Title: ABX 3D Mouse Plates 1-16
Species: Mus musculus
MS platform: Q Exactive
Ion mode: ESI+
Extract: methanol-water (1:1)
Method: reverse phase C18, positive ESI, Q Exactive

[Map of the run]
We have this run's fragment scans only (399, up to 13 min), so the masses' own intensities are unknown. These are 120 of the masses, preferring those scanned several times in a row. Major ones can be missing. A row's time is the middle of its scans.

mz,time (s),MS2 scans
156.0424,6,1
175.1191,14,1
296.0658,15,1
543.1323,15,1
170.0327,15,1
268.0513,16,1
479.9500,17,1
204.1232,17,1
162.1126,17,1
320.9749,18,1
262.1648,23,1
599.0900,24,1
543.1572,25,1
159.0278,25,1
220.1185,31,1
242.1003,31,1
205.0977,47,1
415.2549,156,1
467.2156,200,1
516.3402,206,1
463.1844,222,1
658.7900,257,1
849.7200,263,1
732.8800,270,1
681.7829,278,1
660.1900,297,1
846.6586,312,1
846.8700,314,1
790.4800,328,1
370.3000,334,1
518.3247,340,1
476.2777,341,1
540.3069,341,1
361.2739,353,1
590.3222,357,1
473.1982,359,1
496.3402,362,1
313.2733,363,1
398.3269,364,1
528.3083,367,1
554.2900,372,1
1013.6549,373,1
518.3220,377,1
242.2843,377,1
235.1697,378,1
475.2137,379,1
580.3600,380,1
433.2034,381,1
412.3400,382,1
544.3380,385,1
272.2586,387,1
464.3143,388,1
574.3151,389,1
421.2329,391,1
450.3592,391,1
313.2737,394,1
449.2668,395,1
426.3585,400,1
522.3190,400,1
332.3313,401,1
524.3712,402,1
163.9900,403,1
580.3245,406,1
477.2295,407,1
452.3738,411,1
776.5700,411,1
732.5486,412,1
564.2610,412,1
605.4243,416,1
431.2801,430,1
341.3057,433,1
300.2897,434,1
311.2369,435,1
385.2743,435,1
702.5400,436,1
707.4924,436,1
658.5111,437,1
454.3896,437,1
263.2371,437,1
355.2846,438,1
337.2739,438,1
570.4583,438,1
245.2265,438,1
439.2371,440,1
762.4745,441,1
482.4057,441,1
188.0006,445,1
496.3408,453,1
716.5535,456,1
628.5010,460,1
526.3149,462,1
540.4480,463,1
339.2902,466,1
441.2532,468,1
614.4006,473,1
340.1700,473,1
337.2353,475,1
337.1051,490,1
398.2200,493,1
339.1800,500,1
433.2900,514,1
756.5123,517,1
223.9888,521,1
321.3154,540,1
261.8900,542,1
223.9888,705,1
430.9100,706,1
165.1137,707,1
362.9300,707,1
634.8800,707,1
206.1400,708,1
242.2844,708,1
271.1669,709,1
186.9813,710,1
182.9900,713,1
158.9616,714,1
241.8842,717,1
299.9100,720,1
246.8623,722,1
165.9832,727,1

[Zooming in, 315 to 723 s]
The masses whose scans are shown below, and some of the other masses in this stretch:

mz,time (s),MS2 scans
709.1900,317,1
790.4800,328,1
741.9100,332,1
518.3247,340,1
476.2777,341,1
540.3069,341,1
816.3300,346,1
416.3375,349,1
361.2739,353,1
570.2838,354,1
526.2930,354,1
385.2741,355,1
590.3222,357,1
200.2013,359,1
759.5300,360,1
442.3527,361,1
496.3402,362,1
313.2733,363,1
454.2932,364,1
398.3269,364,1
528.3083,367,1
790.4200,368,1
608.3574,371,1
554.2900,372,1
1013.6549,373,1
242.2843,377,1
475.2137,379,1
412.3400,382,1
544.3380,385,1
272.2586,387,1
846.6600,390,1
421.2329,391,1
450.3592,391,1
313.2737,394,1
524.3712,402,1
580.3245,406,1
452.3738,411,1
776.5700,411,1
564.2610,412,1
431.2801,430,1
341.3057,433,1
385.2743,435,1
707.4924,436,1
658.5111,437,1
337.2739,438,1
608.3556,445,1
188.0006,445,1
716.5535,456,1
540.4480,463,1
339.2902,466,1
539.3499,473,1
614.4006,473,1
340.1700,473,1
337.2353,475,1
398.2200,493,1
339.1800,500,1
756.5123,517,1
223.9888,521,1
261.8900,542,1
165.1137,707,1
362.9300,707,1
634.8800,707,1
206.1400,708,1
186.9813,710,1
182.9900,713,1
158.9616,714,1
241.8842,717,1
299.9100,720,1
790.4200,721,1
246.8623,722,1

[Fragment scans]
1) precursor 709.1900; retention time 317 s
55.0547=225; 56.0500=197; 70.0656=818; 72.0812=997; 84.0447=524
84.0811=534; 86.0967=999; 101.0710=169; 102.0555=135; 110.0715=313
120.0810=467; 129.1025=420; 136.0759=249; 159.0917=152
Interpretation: Ranked ion formulas (unconfirmed): C22H37N4O22+ 0.78. Top candidate: [M+H]+ of C22H36N4O22. If C22H37N4O22+: peaks explained: 159.0917 C10H11N2+, 136.0759 C8H10NO+, 129.1025 C6H13N2O+, 120.0810 C8H10N+, 110.0715 C5H8N3+, 102.0555 C4H8NO2+, 101.0710 C4H9N2O+, 86.0967 C5H12N+, 84.0811 C5H10N+, 84.0447 C4H6NO+, 72.0812 C4H10N+, 70.0656 C4H8N+, 56.0500 C3H6N+, 55.0547 C4H7+.

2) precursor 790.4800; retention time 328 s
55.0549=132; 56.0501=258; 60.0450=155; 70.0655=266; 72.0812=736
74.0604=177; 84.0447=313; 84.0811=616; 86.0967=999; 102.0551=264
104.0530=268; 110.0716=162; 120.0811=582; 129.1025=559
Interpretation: By mass alone: 129.1025 C6H13N2O+, 120.0811 C8H10N+, 110.0716 C5H8N3+, 102.0551 C4H8NO2+, 86.0967 C5H12N+, 84.0811 C5H10N+, 84.0447 C4H6NO+, 74.0604 C3H8NO+, 72.0812 C4H10N+, 70.0655 C4H8N+, 60.0450 C2H6NO+, 56.0501 C3H6N+, 55.0549 C4H7+.

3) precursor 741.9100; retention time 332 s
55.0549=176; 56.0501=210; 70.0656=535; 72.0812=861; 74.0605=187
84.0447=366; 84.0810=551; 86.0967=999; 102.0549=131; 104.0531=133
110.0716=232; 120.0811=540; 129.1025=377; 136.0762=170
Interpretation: By mass alone: 136.0762 C8H10NO+, 129.1025 C6H13N2O+, 120.0811 C8H10N+, 110.0716 C5H8N3+, 102.0549 C4H8NO2+, 86.0967 C5H12N+, 84.0810 C5H10N+, 84.0447 C4H6NO+, 74.0605 C3H8NO+, 72.0812 C4H10N+, 70.0656 C4H8N+, 56.0501 C3H6N+, 55.0549 C4H7+.

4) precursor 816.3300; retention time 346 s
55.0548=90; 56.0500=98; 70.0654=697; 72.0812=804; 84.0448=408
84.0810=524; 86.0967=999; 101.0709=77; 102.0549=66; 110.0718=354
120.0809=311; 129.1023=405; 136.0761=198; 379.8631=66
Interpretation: By mass alone: 136.0761 C8H10NO+, 129.1023 C6H13N2O+, 120.0809 C8H10N+, 110.0718 C5H8N3+, 102.0549 C4H8NO2+, 101.0709 C4H9N2O+, 86.0967 C5H12N+, 84.0810 C5H10N+, 84.0448 C4H6NO+, 72.0812 C4H10N+, 70.0654 C4H8N+, 56.0500 C3H6N+, 55.0548 C4H7+.

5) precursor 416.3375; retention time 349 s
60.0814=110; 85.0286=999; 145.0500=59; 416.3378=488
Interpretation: Fragments are those of a acylcarnitine. Mass fits CAR 16:0;O, C23H45NO5, as [M+H]+.
Peak formulas, by exact mass:
- 416.3378 C23H46NO5+ precursor
- 145.0500 C6H9O4+
- 85.0286 C4H5O2+
- 60.0814 C3H10N+

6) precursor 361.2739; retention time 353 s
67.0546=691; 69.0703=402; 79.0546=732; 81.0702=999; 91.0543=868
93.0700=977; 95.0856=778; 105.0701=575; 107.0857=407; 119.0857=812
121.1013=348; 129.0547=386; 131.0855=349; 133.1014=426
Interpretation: The ion is C23H37O3+. (p = 1.00).
Peak formulas, by exact mass:
- 133.1014 C10H13+
- 131.0855 C10H11+
- 129.0547 C6H9O3+
- 121.1013 C9H13+
- 119.0857 C9H11+
- 107.0857 C8H11+
- 105.0701 C8H9+
- 95.0856 C7H11+
- 93.0700 C7H9+
- 91.0543 C7H7+
- 81.0702 C6H9+
- 79.0546 C6H7+
- 69.0703 C5H9+
- 67.0546 C5H7+

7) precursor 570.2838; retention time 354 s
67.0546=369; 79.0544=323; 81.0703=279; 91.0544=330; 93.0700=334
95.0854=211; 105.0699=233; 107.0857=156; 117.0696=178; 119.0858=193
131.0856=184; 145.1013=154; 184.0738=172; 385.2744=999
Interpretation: Tentative: LPS 22:6 (C28H44NO9P, [M+H]+). Class: lysophosphatidylserine.
Peak formulas, by exact mass:
- 385.2744 C25H37O3+
- 145.1013 C11H13+
- 131.0856 C10H11+
- 119.0858 C9H11+
- 117.0696 C9H9+
- 107.0857 C8H11+
- 105.0699 C8H9+
- 95.0854 C7H11+
- 93.0700 C7H9+
- 91.0544 C7H7+

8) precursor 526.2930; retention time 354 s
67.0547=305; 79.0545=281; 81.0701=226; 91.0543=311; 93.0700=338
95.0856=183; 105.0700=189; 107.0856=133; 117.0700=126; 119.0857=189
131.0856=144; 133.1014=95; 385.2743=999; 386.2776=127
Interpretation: LPE 22:6, C27H44NO7P, [M+H]+; lysophosphatidylethanolamine by its class-specific fragments.
Peak formulas, by exact mass:
- 385.2743 C25H37O3+
- 133.1014 C10H13+
- 131.0856 C10H11+
- 119.0857 C9H11+
- 117.0700 C9H9+
- 107.0856 C8H11+
- 105.0700 C8H9+
- 95.0856 C7H11+
- 93.0700 C7H9+
- 91.0543 C7H7+
- 81.0701 C6H9+
- 79.0545 C6H7+
- 67.0547 C5H7+

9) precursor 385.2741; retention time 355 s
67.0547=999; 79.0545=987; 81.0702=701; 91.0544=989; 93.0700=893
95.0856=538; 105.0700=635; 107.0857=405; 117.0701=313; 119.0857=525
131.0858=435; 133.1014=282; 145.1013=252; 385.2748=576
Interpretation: The ion is C25H37O3+. (p = 0.99).
Peak formulas, by exact mass:
- 385.2748 C25H37O3+ precursor
- 145.1013 C11H13+
- 133.1014 C10H13+
- 131.0858 C10H11+
- 119.0857 C9H11+
- 117.0701 C9H9+
- 107.0857 C8H11+
- 105.0700 C8H9+
- 95.0856 C7H11+
- 93.0700 C7H9+
- 91.0544 C7H7+
- 81.0702 C6H9+
- 79.0545 C6H7+
- 67.0547 C5H7+

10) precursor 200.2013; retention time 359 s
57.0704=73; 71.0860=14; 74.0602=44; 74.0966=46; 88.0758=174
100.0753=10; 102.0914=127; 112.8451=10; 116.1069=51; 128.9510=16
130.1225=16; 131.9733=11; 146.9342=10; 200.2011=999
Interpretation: Likely formula C12H25NO ([M+H]+, ion C12H26NO+). (p = 0.98). Likely class: Fatty Acyls.
Ranked candidates for C12H25NO [M+H]+:
- Dodecanamide, CCCCCCCCCCCC(N)=O 0.38
- N,N-Dimethyldecanamide, CCCCCCCCCC(=O)N(C)C 0.06
- other 0.56
Peak formulas, by exact mass:
- 200.2011 C12H26NO+ precursor
- 130.1225 C7H16NO+
- 116.1069 C6H14NO+
- 102.0914 C5H12NO+
- 100.0753 C5H10NO+
- 88.0758 C4H10NO+
- 74.0966 C4H12N+
- 74.0602 C3H8NO+
- 71.0860 C5H11+
- 57.0704 C4H9+

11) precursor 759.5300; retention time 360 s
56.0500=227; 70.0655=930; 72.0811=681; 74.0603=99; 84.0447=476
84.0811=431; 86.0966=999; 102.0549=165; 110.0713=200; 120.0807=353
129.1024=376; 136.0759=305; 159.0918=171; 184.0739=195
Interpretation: By mass alone: 159.0918 C10H11N2+, 136.0759 C8H10NO+, 129.1024 C6H13N2O+, 120.0807 C8H10N+, 110.0713 C5H8N3+, 102.0549 C4H8NO2+, 86.0966 C5H12N+, 84.0811 C5H10N+, 84.0447 C4H6NO+, 74.0603 C3H8NO+, 72.0811 C4H10N+, 70.0655 C4H8N+, 56.0500 C3H6N+.

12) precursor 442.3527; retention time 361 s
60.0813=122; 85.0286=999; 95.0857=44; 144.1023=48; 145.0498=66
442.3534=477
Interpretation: acylcarnitine; CAR 18:1;O; C25H47NO5; [M+H]+.
Peak formulas, by exact mass:
- 442.3534 C25H48NO5+ precursor
- 145.0498 C6H9O4+
- 144.1023 C7H14NO2+
- 95.0857 C7H11+
- 85.0286 C4H5O2+
- 60.0813 C3H10N+

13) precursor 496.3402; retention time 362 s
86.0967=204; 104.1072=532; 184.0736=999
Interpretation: lysophosphatidylcholine; LPC 16:0; C24H50NO7P; [M+H]+.
Peak formulas, by exact mass:
- 184.0736 C5H15NO4P+
- 104.1072 C5H14NO+
- 86.0967 C5H12N+

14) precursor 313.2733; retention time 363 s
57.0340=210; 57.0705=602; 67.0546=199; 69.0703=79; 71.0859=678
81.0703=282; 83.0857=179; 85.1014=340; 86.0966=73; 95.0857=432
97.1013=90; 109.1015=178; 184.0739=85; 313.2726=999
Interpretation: Level 4: C19H37O3+.
Peak formulas, by exact mass:
- 313.2726 C19H37O3+ precursor
- 109.1015 C8H13+
- 97.1013 C7H13+
- 95.0857 C7H11+
- 85.1014 C6H13+
- 83.0857 C6H11+
- 81.0703 C6H9+
- 71.0859 C5H11+
- 69.0703 C5H9+
- 67.0546 C5H7+
- 57.0705 C4H9+
- 57.0340 C3H5O+

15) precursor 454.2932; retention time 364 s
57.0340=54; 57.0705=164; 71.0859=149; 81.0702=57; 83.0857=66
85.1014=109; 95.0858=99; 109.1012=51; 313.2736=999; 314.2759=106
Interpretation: Fragments are those of a lysophosphatidylethanolamine. Mass fits LPE 16:0, C21H44NO7P, as [M+H]+. The spectrum gives chain length, not branching or attachment site.
Peak formulas, by exact mass:
- 313.2736 C19H37O3+
- 109.1012 C8H13+
- 95.0858 C7H11+
- 85.1014 C6H13+
- 83.0857 C6H11+
- 81.0702 C6H9+
- 71.0859 C5H11+
- 57.0705 C4H9+
- 57.0340 C3H5O+

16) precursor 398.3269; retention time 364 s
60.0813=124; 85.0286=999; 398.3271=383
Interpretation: The ion is C23H44NO4+. (p = 1.00). Likely class: Fatty Acyls.
Peak formulas, by exact mass:
- 398.3271 C23H44NO4+ precursor
- 85.0286 C4H5O2+
- 60.0813 C3H10N+

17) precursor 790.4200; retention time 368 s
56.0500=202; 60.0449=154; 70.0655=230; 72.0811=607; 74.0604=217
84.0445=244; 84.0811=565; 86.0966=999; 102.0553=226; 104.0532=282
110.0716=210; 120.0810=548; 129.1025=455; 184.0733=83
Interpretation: By mass alone: 129.1025 C6H13N2O+, 120.0810 C8H10N+, 110.0716 C5H8N3+, 102.0553 C4H8NO2+, 86.0966 C5H12N+, 84.0811 C5H10N+, 84.0445 C4H6NO+, 74.0604 C3H8NO+, 72.0811 C4H10N+, 70.0655 C4H8N+, 60.0449 C2H6NO+, 56.0500 C3H6N+.

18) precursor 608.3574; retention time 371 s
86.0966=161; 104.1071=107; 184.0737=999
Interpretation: Ranked ion formulas (unconfirmed): C29H55NO10P+ 0.41. By mass alone: 104.1071 C5H14NO+, 86.0966 C5H12N+.

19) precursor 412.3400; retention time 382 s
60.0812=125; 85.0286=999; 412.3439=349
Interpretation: By mass alone: 85.0286 C4H5O2+, 60.0812 C3H10N+.

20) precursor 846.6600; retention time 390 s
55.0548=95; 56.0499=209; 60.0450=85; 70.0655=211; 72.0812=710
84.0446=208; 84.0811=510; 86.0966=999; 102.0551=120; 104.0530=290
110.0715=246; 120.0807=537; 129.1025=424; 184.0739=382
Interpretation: By mass alone: 129.1025 C6H13N2O+, 120.0807 C8H10N+, 110.0715 C5H8N3+, 102.0551 C4H8NO2+, 86.0966 C5H12N+, 84.0811 C5H10N+, 84.0446 C4H6NO+, 72.0812 C4H10N+, 70.0655 C4H8N+, 60.0450 C2H6NO+, 56.0499 C3H6N+, 55.0548 C4H7+.

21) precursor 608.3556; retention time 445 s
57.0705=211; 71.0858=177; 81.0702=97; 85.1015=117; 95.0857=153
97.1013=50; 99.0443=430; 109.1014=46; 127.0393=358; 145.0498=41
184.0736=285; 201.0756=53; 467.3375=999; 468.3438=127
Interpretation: Tentative composition C29H55NO10P+. (p = 0.53).
Peak formulas, by exact mass:
- 467.3375 C27H47O6+
- 201.0756 C9H13O5+
- 184.0736 C5H15NO4P+
- 145.0498 C6H9O4+
- 127.0393 C6H7O3+
- 109.1014 C8H13+
- 99.0443 C5H7O2+
- 97.1013 C7H13+
- 95.0857 C7H11+
- 85.1015 C6H13+
- 81.0702 C6H9+
- 71.0858 C5H11+
- 57.0705 C4H9+

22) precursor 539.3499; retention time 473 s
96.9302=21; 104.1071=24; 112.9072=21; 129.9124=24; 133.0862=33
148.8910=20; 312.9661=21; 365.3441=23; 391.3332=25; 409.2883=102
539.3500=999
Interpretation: By mass alone: 133.0862 C6H13O3+, 104.1071 C5H14NO+.

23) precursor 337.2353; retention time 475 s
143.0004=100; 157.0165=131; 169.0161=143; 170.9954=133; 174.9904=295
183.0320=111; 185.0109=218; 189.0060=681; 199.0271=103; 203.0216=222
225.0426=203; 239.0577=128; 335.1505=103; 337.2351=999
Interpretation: No confident match or formula.

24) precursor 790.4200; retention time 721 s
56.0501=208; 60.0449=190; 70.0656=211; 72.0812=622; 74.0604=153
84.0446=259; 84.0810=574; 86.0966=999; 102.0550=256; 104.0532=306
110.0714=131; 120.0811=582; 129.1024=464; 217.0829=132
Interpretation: By mass alone: 129.1024 C6H13N2O+, 120.0811 C8H10N+, 110.0714 C5H8N3+, 102.0550 C4H8NO2+, 86.0966 C5H12N+, 84.0810 C5H10N+, 84.0446 C4H6NO+, 74.0604 C3H8NO+, 72.0812 C4H10N+, 70.0656 C4H8N+, 60.0449 C2H6NO+, 56.0501 C3H6N+.

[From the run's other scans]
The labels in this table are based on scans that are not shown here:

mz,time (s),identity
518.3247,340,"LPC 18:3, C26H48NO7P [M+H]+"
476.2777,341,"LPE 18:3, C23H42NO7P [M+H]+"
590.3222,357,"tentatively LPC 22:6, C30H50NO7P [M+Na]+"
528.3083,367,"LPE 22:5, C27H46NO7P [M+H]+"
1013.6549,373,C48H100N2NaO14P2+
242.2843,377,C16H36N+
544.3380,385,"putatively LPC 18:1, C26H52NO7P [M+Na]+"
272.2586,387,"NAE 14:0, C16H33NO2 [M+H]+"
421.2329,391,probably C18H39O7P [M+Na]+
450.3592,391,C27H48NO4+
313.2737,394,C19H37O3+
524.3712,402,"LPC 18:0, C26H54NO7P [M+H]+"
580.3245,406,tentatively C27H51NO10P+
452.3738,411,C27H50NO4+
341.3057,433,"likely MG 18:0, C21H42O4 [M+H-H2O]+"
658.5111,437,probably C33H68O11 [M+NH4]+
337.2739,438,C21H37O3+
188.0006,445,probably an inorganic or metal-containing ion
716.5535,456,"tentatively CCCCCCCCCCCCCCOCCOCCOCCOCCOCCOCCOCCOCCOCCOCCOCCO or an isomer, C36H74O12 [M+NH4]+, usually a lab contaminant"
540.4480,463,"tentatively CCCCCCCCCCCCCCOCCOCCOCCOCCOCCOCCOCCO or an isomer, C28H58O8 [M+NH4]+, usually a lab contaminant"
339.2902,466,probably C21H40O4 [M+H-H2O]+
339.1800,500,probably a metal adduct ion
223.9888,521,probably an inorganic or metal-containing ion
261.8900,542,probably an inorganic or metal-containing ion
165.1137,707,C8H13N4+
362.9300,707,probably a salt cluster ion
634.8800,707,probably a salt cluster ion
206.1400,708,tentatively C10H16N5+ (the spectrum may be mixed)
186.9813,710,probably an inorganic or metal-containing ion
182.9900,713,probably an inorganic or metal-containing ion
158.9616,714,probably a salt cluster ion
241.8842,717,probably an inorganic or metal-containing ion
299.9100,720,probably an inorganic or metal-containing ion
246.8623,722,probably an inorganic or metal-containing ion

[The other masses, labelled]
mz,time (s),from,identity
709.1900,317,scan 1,unlabelled
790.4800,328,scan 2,unlabelled
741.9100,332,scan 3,unlabelled
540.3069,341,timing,probably [M+Na]+ of the molecule that gives 518.3247 (LPC 18:3)
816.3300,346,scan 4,unlabelled
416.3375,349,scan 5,"CAR 16:0;O, C23H45NO5 [M+H]+"
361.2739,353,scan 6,C23H37O3+
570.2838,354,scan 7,"tentatively LPS 22:6 or an isomer, C28H44NO9P [M+H]+"
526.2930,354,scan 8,"LPE 22:6, C27H44NO7P [M+H]+"
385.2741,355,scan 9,C25H37O3+
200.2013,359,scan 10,probably C12H25NO [M+H]+
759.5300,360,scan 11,unlabelled
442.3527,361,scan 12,"CAR 18:1;O, C25H47NO5 [M+H]+"
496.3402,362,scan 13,"LPC 16:0, C24H50NO7P [M+H]+"
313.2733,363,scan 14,C19H37O3+
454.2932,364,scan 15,"LPE 16:0, C21H44NO7P [M+H]+"
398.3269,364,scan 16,C23H44NO4+
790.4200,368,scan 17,unlabelled
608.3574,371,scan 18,unlabelled
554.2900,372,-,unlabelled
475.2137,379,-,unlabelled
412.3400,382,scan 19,unlabelled
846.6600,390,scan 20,unlabelled
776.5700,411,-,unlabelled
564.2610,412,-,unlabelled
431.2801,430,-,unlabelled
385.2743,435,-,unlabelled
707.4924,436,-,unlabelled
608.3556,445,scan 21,tentatively C29H55NO10P+
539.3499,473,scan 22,unlabelled
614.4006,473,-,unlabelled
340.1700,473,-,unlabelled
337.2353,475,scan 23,unlabelled
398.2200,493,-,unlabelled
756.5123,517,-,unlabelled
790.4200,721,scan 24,unlabelled

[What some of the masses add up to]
- At 340 s, 2 masses probably come from one molecule, LPC 18:3 (C26H48NO7P): 518.3247 [M+H]+ and 540.3069 [M+Na]+.